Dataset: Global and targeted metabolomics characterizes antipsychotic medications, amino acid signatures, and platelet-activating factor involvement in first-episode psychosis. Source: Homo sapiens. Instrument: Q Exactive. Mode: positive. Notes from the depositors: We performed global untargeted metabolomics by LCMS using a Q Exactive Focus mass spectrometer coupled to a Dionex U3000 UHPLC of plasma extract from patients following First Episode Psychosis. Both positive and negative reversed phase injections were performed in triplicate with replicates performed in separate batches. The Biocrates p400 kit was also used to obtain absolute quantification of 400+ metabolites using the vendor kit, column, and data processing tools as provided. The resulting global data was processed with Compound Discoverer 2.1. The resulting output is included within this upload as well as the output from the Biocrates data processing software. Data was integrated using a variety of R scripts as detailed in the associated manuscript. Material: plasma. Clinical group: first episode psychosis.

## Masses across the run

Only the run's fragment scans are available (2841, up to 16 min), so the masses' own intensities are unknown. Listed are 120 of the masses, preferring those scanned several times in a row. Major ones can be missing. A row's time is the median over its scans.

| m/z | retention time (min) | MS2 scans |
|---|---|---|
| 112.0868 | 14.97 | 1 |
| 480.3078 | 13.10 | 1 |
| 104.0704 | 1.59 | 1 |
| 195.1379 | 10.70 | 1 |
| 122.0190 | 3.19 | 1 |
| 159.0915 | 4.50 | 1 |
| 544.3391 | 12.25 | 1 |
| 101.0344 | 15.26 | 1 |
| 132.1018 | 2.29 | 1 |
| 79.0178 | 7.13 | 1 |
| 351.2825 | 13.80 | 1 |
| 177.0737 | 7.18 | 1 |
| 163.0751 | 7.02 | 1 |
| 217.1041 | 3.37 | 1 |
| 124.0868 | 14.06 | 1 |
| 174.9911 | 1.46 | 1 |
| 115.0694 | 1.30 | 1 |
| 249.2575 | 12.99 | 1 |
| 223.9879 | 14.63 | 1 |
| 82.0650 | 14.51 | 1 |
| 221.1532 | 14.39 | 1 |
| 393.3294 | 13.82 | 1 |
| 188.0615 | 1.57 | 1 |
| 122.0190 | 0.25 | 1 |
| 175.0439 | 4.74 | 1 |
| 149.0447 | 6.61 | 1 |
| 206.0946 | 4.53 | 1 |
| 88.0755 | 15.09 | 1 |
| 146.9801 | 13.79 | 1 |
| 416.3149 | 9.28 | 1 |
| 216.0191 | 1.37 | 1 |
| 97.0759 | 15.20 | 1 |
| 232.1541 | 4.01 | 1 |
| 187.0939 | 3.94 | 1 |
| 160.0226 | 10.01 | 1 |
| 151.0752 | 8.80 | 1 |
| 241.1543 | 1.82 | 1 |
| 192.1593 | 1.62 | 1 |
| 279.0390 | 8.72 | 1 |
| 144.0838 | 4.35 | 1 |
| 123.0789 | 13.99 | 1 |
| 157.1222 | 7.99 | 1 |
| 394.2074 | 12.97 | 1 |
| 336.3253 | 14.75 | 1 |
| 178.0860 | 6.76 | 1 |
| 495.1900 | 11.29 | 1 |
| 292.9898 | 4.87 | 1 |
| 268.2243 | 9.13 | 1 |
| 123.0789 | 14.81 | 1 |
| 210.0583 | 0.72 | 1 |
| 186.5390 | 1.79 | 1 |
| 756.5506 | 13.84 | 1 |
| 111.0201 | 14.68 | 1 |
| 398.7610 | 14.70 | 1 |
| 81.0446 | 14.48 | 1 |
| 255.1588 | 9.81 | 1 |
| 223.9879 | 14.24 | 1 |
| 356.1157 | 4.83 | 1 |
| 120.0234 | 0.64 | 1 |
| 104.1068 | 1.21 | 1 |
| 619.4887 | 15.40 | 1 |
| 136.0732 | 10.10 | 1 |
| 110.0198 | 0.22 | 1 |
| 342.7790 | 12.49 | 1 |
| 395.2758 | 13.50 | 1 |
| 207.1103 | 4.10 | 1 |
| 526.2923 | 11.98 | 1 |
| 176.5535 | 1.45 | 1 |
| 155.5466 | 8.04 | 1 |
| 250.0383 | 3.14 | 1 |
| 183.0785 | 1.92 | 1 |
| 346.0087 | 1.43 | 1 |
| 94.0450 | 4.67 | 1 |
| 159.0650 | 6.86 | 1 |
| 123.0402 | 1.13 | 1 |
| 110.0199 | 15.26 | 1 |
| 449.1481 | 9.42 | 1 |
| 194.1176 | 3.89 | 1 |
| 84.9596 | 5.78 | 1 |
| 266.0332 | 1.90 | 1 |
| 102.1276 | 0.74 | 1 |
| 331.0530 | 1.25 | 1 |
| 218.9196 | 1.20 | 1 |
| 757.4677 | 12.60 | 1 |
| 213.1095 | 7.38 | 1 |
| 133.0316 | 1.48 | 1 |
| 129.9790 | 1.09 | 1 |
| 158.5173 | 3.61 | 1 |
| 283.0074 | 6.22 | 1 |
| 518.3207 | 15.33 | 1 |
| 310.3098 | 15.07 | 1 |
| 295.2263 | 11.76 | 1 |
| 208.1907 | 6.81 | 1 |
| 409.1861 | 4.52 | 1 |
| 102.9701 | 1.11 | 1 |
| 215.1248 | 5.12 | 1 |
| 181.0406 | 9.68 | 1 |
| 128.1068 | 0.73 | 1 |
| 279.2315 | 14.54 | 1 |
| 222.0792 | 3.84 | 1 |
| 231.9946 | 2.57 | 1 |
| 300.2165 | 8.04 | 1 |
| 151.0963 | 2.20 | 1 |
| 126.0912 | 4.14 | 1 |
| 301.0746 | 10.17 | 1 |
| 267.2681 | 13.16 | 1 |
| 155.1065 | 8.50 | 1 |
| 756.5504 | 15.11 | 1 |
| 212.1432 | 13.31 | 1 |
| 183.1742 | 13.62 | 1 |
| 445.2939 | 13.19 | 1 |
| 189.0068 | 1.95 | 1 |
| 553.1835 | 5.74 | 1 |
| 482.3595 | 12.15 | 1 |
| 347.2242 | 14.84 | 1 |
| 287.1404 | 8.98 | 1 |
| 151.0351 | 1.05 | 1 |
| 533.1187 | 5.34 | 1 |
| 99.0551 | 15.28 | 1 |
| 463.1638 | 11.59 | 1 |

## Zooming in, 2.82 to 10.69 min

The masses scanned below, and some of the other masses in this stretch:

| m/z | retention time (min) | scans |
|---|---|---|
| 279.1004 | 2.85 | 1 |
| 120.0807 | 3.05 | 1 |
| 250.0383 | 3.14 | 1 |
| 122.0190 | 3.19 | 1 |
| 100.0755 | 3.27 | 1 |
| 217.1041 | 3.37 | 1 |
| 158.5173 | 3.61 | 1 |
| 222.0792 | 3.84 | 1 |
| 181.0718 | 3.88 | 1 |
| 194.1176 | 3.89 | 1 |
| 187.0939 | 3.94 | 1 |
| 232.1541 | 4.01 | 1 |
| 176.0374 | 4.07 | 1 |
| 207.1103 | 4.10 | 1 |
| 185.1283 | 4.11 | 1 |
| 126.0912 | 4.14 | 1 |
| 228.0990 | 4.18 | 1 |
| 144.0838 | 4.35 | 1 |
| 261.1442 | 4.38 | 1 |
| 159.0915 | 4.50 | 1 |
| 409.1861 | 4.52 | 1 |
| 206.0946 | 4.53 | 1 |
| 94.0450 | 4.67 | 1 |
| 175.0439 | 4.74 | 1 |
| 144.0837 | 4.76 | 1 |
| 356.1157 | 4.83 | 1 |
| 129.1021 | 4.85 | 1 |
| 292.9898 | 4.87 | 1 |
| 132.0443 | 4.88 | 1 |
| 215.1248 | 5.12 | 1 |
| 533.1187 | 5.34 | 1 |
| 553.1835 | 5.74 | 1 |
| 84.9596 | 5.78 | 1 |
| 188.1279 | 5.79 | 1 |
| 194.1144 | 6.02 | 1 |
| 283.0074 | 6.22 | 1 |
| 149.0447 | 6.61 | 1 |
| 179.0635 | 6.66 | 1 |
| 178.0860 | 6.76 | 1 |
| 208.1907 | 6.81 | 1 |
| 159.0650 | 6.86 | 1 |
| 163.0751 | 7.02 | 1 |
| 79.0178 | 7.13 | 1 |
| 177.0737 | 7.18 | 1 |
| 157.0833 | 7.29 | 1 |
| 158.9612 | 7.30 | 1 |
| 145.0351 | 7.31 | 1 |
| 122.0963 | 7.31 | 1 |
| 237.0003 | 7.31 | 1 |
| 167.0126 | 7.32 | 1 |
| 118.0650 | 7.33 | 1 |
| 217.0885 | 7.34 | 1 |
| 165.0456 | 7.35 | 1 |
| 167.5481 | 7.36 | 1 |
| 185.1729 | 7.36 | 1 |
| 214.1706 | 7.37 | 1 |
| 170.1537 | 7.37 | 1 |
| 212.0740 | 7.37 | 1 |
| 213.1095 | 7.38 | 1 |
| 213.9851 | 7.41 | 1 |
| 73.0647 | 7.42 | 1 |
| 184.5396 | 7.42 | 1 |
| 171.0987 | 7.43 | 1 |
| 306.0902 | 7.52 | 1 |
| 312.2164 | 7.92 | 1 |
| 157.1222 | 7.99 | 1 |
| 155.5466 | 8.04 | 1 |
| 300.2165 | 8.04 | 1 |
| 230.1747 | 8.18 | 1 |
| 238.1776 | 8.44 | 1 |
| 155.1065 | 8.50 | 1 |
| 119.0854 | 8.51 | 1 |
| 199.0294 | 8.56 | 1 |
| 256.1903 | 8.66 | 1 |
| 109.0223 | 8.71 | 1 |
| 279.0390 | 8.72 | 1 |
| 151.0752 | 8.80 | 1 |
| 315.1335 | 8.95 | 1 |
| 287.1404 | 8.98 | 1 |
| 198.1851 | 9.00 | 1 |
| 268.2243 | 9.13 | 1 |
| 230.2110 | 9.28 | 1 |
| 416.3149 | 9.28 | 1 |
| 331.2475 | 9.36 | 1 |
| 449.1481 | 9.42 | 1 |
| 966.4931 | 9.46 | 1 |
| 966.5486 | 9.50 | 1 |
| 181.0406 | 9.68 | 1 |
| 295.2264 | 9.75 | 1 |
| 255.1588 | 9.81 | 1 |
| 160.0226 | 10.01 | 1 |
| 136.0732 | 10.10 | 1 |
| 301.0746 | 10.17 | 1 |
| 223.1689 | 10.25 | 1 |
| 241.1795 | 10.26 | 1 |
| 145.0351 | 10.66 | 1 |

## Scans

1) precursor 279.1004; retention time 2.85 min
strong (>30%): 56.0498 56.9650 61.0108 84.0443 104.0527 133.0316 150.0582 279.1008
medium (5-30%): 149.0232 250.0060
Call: [M+H]+ of C10H18N2O5S. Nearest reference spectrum gamma-Glutamylmethionine, CSCCC(N=C(O)CCC(N)C(=O)O)C(=O)O; the fit is partial, so an isomer is as likely. Class: Organic acids and derivatives / Carboxylic acids and derivatives.
Peak formulas, by exact mass:
279.1008 precursor
150.0582 C5H12NO2S+ (loss of C5H7NO3)
133.0316 C5H9O2S+ (loss of C5H10N2O3)
104.0527 C4H10NS+ (loss of C6H9NO5)
84.0443 C4H6NO+ (loss of C6H13NO4S)
61.0108 C2H5S+
56.0498 C3H6N+

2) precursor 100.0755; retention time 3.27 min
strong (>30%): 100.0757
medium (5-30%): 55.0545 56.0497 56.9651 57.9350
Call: Composition C5H10NO+; not identified further. Confidence 1.00.
Candidates, with the chance of each:
5-aminopentanoate, NCCCCC(=O)O as [M+H-H2O]+, p=27%
1-[(2S)-oxiran-2-yl]prop-2-en-1-amine, C=CC(N)C1CO1 as [M+H]+, p=4%
something else, p=69%
Peak formulas, by exact mass:
100.0757 precursor
56.0497 C3H6N+ (loss of C2H4O)
55.0545 C4H7+ (loss of CH3NO)

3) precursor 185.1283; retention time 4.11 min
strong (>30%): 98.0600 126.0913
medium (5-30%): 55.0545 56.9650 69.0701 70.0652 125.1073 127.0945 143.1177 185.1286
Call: Composition C9H17N2O2+; not identified further. Confidence 1.00. Class: Pyrrolidines.
Peak formulas, by exact mass:
185.1286 precursor
143.1177 C7H15N2O+ (loss of C2H2O)
126.0913 C7H12NO+ (loss of C2H5NO)
125.1073 C7H13N2+ (loss of C2H4O2)
98.0600 C5H8NO+ (loss of C4H9NO)
70.0652 C4H8N+ (loss of C5H9NO2)
69.0701 C5H9+ (loss of C4H8N2O2)
55.0545 C4H7+ (loss of C5H10N2O2)

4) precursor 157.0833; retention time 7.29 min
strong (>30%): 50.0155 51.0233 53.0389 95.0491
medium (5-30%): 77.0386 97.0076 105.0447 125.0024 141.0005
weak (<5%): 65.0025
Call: Best ion formula, uncertain: C6H14NaO3+. The call may need more than this one scan.

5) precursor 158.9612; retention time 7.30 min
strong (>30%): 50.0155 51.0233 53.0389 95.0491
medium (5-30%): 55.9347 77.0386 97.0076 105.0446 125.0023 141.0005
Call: Unassigned.

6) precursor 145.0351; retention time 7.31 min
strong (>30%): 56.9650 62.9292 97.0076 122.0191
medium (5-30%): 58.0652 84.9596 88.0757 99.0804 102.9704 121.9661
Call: Not annotated.

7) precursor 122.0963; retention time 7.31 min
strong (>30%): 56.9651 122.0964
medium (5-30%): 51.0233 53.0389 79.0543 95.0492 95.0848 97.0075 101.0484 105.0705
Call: Composition C8H12N+; not identified further. This scan alone may not settle the call. Some main peaks are unassigned, so the spectrum may be mixed.

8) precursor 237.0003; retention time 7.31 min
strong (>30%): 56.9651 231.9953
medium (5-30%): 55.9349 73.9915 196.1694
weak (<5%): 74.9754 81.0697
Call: Probably not a sample metabolite as such: calcium adduct ion, CaC8H9N2O2S+. Confidence 0.56.

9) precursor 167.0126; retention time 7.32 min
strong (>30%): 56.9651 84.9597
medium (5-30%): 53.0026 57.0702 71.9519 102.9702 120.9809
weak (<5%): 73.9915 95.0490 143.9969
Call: Reads as inorganic or metal-containing ion. Confidence 0.80.

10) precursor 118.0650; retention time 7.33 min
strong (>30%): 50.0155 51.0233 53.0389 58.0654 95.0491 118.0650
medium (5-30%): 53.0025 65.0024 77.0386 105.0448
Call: Composition C8H8N+; not identified further. Confidence 0.99.
Peak formulas, by exact mass:
118.0650 precursor
77.0386 C6H5+ (loss of C2H3N)
53.0389 C4H5+ (loss of C4H3N)
51.0233 C4H3+ (loss of C4H5N)
50.0155 C4H2+•

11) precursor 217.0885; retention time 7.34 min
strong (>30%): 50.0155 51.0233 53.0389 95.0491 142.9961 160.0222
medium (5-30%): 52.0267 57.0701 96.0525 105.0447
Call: Fragments with one fitting formula: 95.0491 C6H7O+, 57.0701 C4H9+, 53.0389 C4H5+, 51.0233 C4H3+.

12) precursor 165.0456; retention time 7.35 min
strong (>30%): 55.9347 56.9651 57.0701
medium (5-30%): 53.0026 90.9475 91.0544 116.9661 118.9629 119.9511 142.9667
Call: Fragments with one fitting formula: 91.0544 C7H7+. Often a marker: 91.0544 (benzyl or tropylium); isomers are possible.

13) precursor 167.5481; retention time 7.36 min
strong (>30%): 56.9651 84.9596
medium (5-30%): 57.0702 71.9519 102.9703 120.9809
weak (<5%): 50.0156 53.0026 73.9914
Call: Reads as inorganic or metal-containing ion. Confidence 0.80.

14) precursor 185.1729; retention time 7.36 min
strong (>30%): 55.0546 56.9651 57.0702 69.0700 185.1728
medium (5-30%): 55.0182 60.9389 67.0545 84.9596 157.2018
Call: Best ion formula, uncertain: C11H22NO+. What was isolated is the M+1 isotope of that ion. Confidence 0.66.

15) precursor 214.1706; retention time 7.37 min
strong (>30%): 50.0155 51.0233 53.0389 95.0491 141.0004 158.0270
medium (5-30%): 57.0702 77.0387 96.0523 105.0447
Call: Not annotated.

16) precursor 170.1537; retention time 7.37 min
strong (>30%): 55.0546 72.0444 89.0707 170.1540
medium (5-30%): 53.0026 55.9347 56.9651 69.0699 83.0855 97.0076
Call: Likely formula C10H19NO ([M+H]+, ion C10H20NO+). Confidence 0.80.
Peak formulas, by exact mass:
170.1540 precursor
83.0855 C6H11+ (loss of C4H9NO)
72.0444 C3H6NO+ (loss of C7H14)
69.0699 C5H9+ (loss of C5H11NO)
55.0546 C4H7+ (loss of C6H13NO)
53.0026 C3HO+

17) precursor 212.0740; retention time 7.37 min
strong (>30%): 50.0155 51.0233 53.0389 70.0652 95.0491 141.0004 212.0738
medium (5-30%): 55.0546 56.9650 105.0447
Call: Best ion formula, uncertain: C10H14NO2S+. Confidence 0.54.
Candidates for C10H13NO2S [M+H]+, with the chance of each:
1-(benzenesulfonyl)pyrrolidine, O=S(=O)(c1ccccc1)N1CCCC1, p=44%
something else, p=56%
Peak formulas, by exact mass:
212.0738 precursor
141.0004 C6H5O2S+ (loss of C4H9N)
95.0491 C6H7O+ (loss of C4H7NOS)
70.0652 C4H8N+ (loss of C6H6O2S)
55.0546 C4H7+ (loss of C6H7NO2S)
53.0389 C4H5+ (loss of C6H9NO2S)
51.0233 C4H3+ (loss of C6H11NO2S)
50.0155 C4H2+•

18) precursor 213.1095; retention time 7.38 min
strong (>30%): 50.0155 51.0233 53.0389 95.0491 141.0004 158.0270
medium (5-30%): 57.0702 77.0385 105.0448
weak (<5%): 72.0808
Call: Fragments with one fitting formula: 105.0448 C6H5N2+, 57.0702 C4H9+.

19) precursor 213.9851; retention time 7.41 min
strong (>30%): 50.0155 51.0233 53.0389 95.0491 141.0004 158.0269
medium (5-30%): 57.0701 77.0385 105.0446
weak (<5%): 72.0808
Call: Unknown.

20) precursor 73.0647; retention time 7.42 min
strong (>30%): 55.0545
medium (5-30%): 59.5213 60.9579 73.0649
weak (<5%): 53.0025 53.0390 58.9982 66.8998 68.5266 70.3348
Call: Likely formula C4H8O ([M+H]+, ion C4H9O+). Confidence 0.95.
Candidates for C4H8O [M+H]+, with the chance of each:
Tetrahydrofuran, C1CCOC1, p=34%
Butanone, CCC(C)=O, p=8%
2-methylpropanal, CC(C)C=O, p=6%
Cyclobutanol, OC1CCC1, p=3%
something else, p=49%
Peak formulas, by exact mass:
73.0649 precursor
55.0545 C4H7+ (loss of H2O)

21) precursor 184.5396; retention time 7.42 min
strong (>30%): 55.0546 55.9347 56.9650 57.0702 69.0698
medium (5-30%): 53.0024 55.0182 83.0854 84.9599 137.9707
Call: Unknown.

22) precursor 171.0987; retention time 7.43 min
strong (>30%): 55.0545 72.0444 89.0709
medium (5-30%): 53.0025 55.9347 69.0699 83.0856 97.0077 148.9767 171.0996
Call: Unassigned.

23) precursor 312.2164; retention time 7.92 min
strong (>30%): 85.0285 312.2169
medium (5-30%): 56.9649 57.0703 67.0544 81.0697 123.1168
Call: Composition C17H30NO4+; not identified further. Confidence 1.00.
Peak formulas, by exact mass:
312.2169 precursor
123.1168 C9H15+ (loss of C8H15NO4)
85.0285 C4H5O2+
81.0697 C6H9+
67.0544 C5H7+
57.0703 C4H9+

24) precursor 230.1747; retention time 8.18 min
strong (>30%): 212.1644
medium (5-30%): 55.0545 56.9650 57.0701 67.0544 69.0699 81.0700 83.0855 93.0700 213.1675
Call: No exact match. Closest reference: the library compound, CCCC(C)CC(CN)CC(=O)O ([M+H]+ 188.1645), shifted by +42.0106 (+C2H2O). Formula C12H23NO3, [M+H]+. Treat the relationship as a lead only.
Peak formulas, by exact mass:
212.1644 C12H22NO2+ (loss of H2O)
93.0700 C7H9+
83.0855 C6H11+ (loss of C6H13NO3)
81.0700 C6H9+ (loss of C6H15NO3)
69.0699 C5H9+ (loss of C7H15NO3)
67.0544 C5H7+ (loss of C7H17NO3)
57.0701 C4H9+ (loss of C8H15NO3)
55.0545 C4H7+ (loss of C8H17NO3)

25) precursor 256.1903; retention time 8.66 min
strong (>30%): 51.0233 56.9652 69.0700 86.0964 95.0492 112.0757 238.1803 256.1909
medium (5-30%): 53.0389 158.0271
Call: Composition C14H26NO3+; not identified further. Confidence 0.93.
Peak formulas, by exact mass:
256.1909 precursor
238.1803 C14H24NO2+ (loss of H2O)
112.0757 C6H10NO+ (loss of C8H16O2)
95.0492 C6H7O+ (loss of C8H19NO2)
86.0964 C5H12N+ (loss of C9H14O3)
69.0700 C5H9+ (loss of C9H17NO3)
53.0389 C4H5+
51.0233 C4H3+

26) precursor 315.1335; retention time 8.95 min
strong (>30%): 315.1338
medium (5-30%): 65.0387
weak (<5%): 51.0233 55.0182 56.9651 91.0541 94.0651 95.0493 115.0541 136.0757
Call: Best ion formula, uncertain: C17H19N2O4+. Confidence 0.84.
Peak formulas, by exact mass:
315.1338 precursor
136.0757 C8H10NO+ (loss of C9H9NO3)
115.0541 C9H7+
95.0493 C6H7O+
94.0651 C6H8N+
91.0541 C7H7+
65.0387 C5H5+
55.0182 C3H3O+
51.0233 C4H3+

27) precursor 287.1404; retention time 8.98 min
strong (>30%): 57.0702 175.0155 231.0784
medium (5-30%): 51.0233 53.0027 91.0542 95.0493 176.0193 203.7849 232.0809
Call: Likely formula C14H23O4P ([M+H]+, ion C14H24O4P+). Confidence 0.98.
Candidates for C14H23O4P [M+H]+, with the chance of each:
(2,4-ditert-butylphenyl) dihydrogen phosphate, CC(C)(C)c1ccc(OP(=O)(O)O)c(C(C)(C)C)c1, p=33%
(3,5-ditert-butylphenyl) dihydrogen phosphate, CC(C)(C)c1cc(OP(=O)(O)O)cc(C(C)(C)C)c1, p=5%
something else, p=62%
Peak formulas, by exact mass:
231.0784 C10H16O4P+ (loss of C4H8)
175.0155 C6H8O4P+ (loss of C8H16)
95.0493 C6H7O+ (loss of C8H17O3P)
91.0542 C7H7+ (loss of C7H17O4P)
57.0702 C4H9+
53.0027 C3HO+
51.0233 C4H3+

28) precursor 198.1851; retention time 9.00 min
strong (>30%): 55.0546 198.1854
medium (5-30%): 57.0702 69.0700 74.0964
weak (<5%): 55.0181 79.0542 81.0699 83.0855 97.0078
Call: Likely formula C12H23NO ([M+H]+, ion C12H24NO+). Confidence 0.97.
Candidates for C12H23NO [M+H]+, with the chance of each:
Azacyclotridecan-2-one, O=C1CCCCCCCCCCCN1, p=30%
something else, p=70%
Peak formulas, by exact mass:
198.1854 precursor
83.0855 C6H11+ (loss of C6H13NO)
81.0699 C6H9+ (loss of C6H15NO)
79.0542 C6H7+
74.0964 C4H12N+ (loss of C8H12O)
69.0700 C5H9+ (loss of C7H15NO)
57.0702 C4H9+ (loss of C8H15NO)
55.0546 C4H7+ (loss of C8H17NO)
55.0181 C3H3O+ (loss of C9H21N)

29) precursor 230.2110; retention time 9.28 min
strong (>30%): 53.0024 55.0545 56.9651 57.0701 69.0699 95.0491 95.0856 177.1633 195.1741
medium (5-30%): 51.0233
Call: Likely formula C13H27NO2 ([M+H]+, ion C13H28NO2+). Confidence 0.75.
Peak formulas, by exact mass:
195.1741 C13H23O+ (loss of H2O + NH3)
177.1633 C13H21+ (loss of 2 H2O + NH3)
95.0856 C7H11+
95.0491 C6H7O+
69.0699 C5H9+ (loss of C8H19NO2)
57.0701 C4H9+ (loss of C9H19NO2)
55.0545 C4H7+ (loss of C9H21NO2)
53.0024 C3HO+
51.0233 C4H3+

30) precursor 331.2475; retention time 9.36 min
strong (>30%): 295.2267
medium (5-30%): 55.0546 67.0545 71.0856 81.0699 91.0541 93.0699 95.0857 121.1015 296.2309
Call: Level 3: related to FA 18:1;O2, with +O (+15.9949 Da). Ion C18H35O5+, neutral C18H34O5. The link is tentative.
Peak formulas, by exact mass:
295.2267 C18H31O3+ (loss of 2 H2O)
121.1015 C9H13+
95.0857 C7H11+
93.0699 C7H9+
91.0541 C7H7+
81.0699 C6H9+
71.0856 C5H11+
67.0545 C5H7+
55.0546 C4H7+

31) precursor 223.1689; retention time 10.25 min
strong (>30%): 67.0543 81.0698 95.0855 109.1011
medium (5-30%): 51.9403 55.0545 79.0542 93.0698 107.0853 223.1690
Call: Composition C14H23O2+; not identified further. Confidence 1.00.
Peak formulas, by exact mass:
223.1690 precursor
109.1011 C8H13+ (loss of C6H10O2)
107.0853 C8H11+ (loss of C6H12O2)
95.0855 C7H11+ (loss of C7H12O2)
93.0698 C7H9+ (loss of C7H14O2)
81.0698 C6H9+ (loss of C8H14O2)
79.0542 C6H7+ (loss of C8H16O2)
67.0543 C5H7+ (loss of C9H16O2)
55.0545 C4H7+ (loss of C10H16O2)

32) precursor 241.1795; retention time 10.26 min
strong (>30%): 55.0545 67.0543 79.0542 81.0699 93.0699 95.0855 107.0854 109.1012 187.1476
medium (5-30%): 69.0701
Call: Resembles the [M+H]+ spectrum of FA 18:2;O (m/z 297.2424); the precursor differs by -C4H8. Formula C14H24O3, [M+H]+. Treat the relationship as a lead only.
Peak formulas, by exact mass:
187.1476 C14H19+ (loss of 3 H2O)
109.1012 C8H13+ (loss of C6H12O3)
107.0854 C8H11+ (loss of C6H14O3)
95.0855 C7H11+ (loss of C7H14O3)
93.0699 C7H9+ (loss of C7H16O3)
81.0699 C6H9+ (loss of C8H16O3)
79.0542 C6H7+ (loss of C8H18O3)
69.0701 C5H9+ (loss of C9H16O3)
67.0543 C5H7+ (loss of C9H18O3)
55.0545 C4H7+ (loss of C10H18O3)

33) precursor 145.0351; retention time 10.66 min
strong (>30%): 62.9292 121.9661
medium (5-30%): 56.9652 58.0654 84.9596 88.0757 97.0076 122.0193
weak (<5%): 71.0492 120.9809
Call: Unassigned.

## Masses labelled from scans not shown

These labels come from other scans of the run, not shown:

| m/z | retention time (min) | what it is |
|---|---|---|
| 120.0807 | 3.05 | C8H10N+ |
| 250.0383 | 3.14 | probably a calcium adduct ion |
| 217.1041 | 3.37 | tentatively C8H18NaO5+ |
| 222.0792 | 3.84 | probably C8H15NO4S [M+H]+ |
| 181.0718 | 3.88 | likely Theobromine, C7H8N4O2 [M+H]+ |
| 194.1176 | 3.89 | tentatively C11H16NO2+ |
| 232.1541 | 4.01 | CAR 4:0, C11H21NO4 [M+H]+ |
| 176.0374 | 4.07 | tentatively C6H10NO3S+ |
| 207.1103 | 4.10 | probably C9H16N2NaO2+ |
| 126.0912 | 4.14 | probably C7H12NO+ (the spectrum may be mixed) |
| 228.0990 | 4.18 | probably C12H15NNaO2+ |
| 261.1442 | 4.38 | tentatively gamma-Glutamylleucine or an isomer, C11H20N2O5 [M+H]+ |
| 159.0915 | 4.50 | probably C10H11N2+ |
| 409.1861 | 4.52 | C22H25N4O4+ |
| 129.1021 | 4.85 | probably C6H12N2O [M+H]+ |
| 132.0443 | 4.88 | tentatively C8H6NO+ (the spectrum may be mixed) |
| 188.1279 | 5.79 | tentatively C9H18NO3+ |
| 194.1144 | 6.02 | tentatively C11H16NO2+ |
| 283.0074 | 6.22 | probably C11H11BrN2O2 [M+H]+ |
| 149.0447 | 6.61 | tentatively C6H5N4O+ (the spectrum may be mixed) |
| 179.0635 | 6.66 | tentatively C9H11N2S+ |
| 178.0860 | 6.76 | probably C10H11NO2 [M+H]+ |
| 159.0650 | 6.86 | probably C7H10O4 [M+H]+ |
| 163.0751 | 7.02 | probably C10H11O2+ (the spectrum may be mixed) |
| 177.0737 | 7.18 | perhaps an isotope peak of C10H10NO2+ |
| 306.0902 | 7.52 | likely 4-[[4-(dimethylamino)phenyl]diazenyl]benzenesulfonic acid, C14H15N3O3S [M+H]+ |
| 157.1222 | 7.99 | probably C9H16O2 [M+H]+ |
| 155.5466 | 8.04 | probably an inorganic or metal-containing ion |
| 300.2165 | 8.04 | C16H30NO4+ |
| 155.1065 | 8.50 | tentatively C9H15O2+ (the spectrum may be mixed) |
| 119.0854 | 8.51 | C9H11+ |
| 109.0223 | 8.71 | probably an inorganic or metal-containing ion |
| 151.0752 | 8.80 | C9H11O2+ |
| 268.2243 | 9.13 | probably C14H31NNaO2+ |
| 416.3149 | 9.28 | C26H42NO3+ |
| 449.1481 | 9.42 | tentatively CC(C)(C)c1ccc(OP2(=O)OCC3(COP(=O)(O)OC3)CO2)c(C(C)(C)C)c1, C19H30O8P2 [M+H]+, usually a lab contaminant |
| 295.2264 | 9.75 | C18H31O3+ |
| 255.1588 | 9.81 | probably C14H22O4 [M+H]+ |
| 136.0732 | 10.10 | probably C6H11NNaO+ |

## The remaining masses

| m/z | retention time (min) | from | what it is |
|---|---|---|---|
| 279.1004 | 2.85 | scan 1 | tentatively gamma-Glutamylmethionine or an isomer, C10H18N2O5S [M+H]+ |
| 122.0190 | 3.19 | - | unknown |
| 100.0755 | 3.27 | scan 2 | C5H10NO+ |
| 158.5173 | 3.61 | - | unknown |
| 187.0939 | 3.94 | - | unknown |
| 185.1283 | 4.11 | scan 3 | C9H17N2O2+ |
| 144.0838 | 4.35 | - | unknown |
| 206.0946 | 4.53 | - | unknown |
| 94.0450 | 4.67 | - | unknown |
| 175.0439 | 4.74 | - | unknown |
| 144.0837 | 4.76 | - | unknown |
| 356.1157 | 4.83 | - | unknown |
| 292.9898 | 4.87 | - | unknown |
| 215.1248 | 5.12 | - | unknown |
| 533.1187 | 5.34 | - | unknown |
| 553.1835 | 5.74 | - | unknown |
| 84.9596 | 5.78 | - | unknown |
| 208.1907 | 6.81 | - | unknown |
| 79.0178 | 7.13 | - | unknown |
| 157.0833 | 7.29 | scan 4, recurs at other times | tentatively C6H14NaO3+ (perhaps background, or a peak's tail) |
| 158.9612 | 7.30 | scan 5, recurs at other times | unknown (perhaps background, or a peak's tail) |
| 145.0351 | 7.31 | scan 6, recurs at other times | unknown (perhaps background, or a peak's tail) |
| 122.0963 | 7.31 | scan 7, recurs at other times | probably C8H12N+ (the spectrum may be mixed) (perhaps background, or a peak's tail) |
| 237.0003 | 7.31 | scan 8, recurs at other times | probably a calcium adduct ion (perhaps background, or a peak's tail) |
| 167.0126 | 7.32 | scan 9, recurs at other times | probably an inorganic or metal-containing ion (perhaps background, or a peak's tail) |
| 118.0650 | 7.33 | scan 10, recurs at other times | C8H8N+ (perhaps background, or a peak's tail) |
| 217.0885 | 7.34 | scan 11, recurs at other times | unknown (perhaps background, or a peak's tail) |
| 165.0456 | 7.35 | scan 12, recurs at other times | unknown (perhaps background, or a peak's tail) |
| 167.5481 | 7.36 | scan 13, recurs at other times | probably an inorganic or metal-containing ion (perhaps background, or a peak's tail) |
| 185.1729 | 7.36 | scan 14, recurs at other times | perhaps an isotope peak of C11H22NO+ (perhaps background, or a peak's tail) |
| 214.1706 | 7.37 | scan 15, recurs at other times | unknown (perhaps background, or a peak's tail) |
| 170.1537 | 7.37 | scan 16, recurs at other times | probably C10H19NO [M+H]+ (perhaps background, or a peak's tail) |
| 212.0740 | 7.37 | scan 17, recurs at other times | tentatively C10H14NO2S+ (perhaps background, or a peak's tail) |
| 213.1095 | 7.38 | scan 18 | unknown |
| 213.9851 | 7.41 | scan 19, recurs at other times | unknown (perhaps background, or a peak's tail) |
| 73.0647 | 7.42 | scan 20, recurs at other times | probably C4H8O [M+H]+ (perhaps background, or a peak's tail) |
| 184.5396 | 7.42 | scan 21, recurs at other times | unknown (perhaps background, or a peak's tail) |
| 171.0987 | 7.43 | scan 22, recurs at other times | unknown (perhaps background, or a peak's tail) |
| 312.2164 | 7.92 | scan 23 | C17H30NO4+ |
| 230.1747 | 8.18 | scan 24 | probably C12H23NO3 [M+H]+ |
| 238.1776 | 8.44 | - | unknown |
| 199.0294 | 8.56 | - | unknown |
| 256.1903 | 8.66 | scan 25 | C14H26NO3+ |
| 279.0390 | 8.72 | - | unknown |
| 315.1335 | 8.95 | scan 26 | tentatively C17H19N2O4+ |
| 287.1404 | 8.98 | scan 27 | probably C14H23O4P [M+H]+ |
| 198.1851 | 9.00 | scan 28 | probably C12H23NO [M+H]+ |
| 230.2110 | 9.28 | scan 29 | probably C13H27NO2 [M+H]+ |
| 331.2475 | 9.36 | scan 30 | C18H35O5+ |
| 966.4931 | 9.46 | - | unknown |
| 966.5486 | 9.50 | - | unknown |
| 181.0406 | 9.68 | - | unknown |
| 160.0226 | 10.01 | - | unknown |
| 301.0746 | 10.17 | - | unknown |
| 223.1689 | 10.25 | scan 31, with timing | probably [M+H-H2O]+ of the molecule that gives 241.1795 (C14H24O3) |
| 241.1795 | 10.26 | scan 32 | probably C14H24O3 [M+H]+ |
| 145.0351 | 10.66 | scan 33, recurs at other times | unknown (perhaps background, or a peak's tail) |

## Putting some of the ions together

- At 10.26 min, 2 masses probably come from one molecule, C14H24O3: 241.1795 [M+H]+ and 223.1689 [M+H-H2O]+.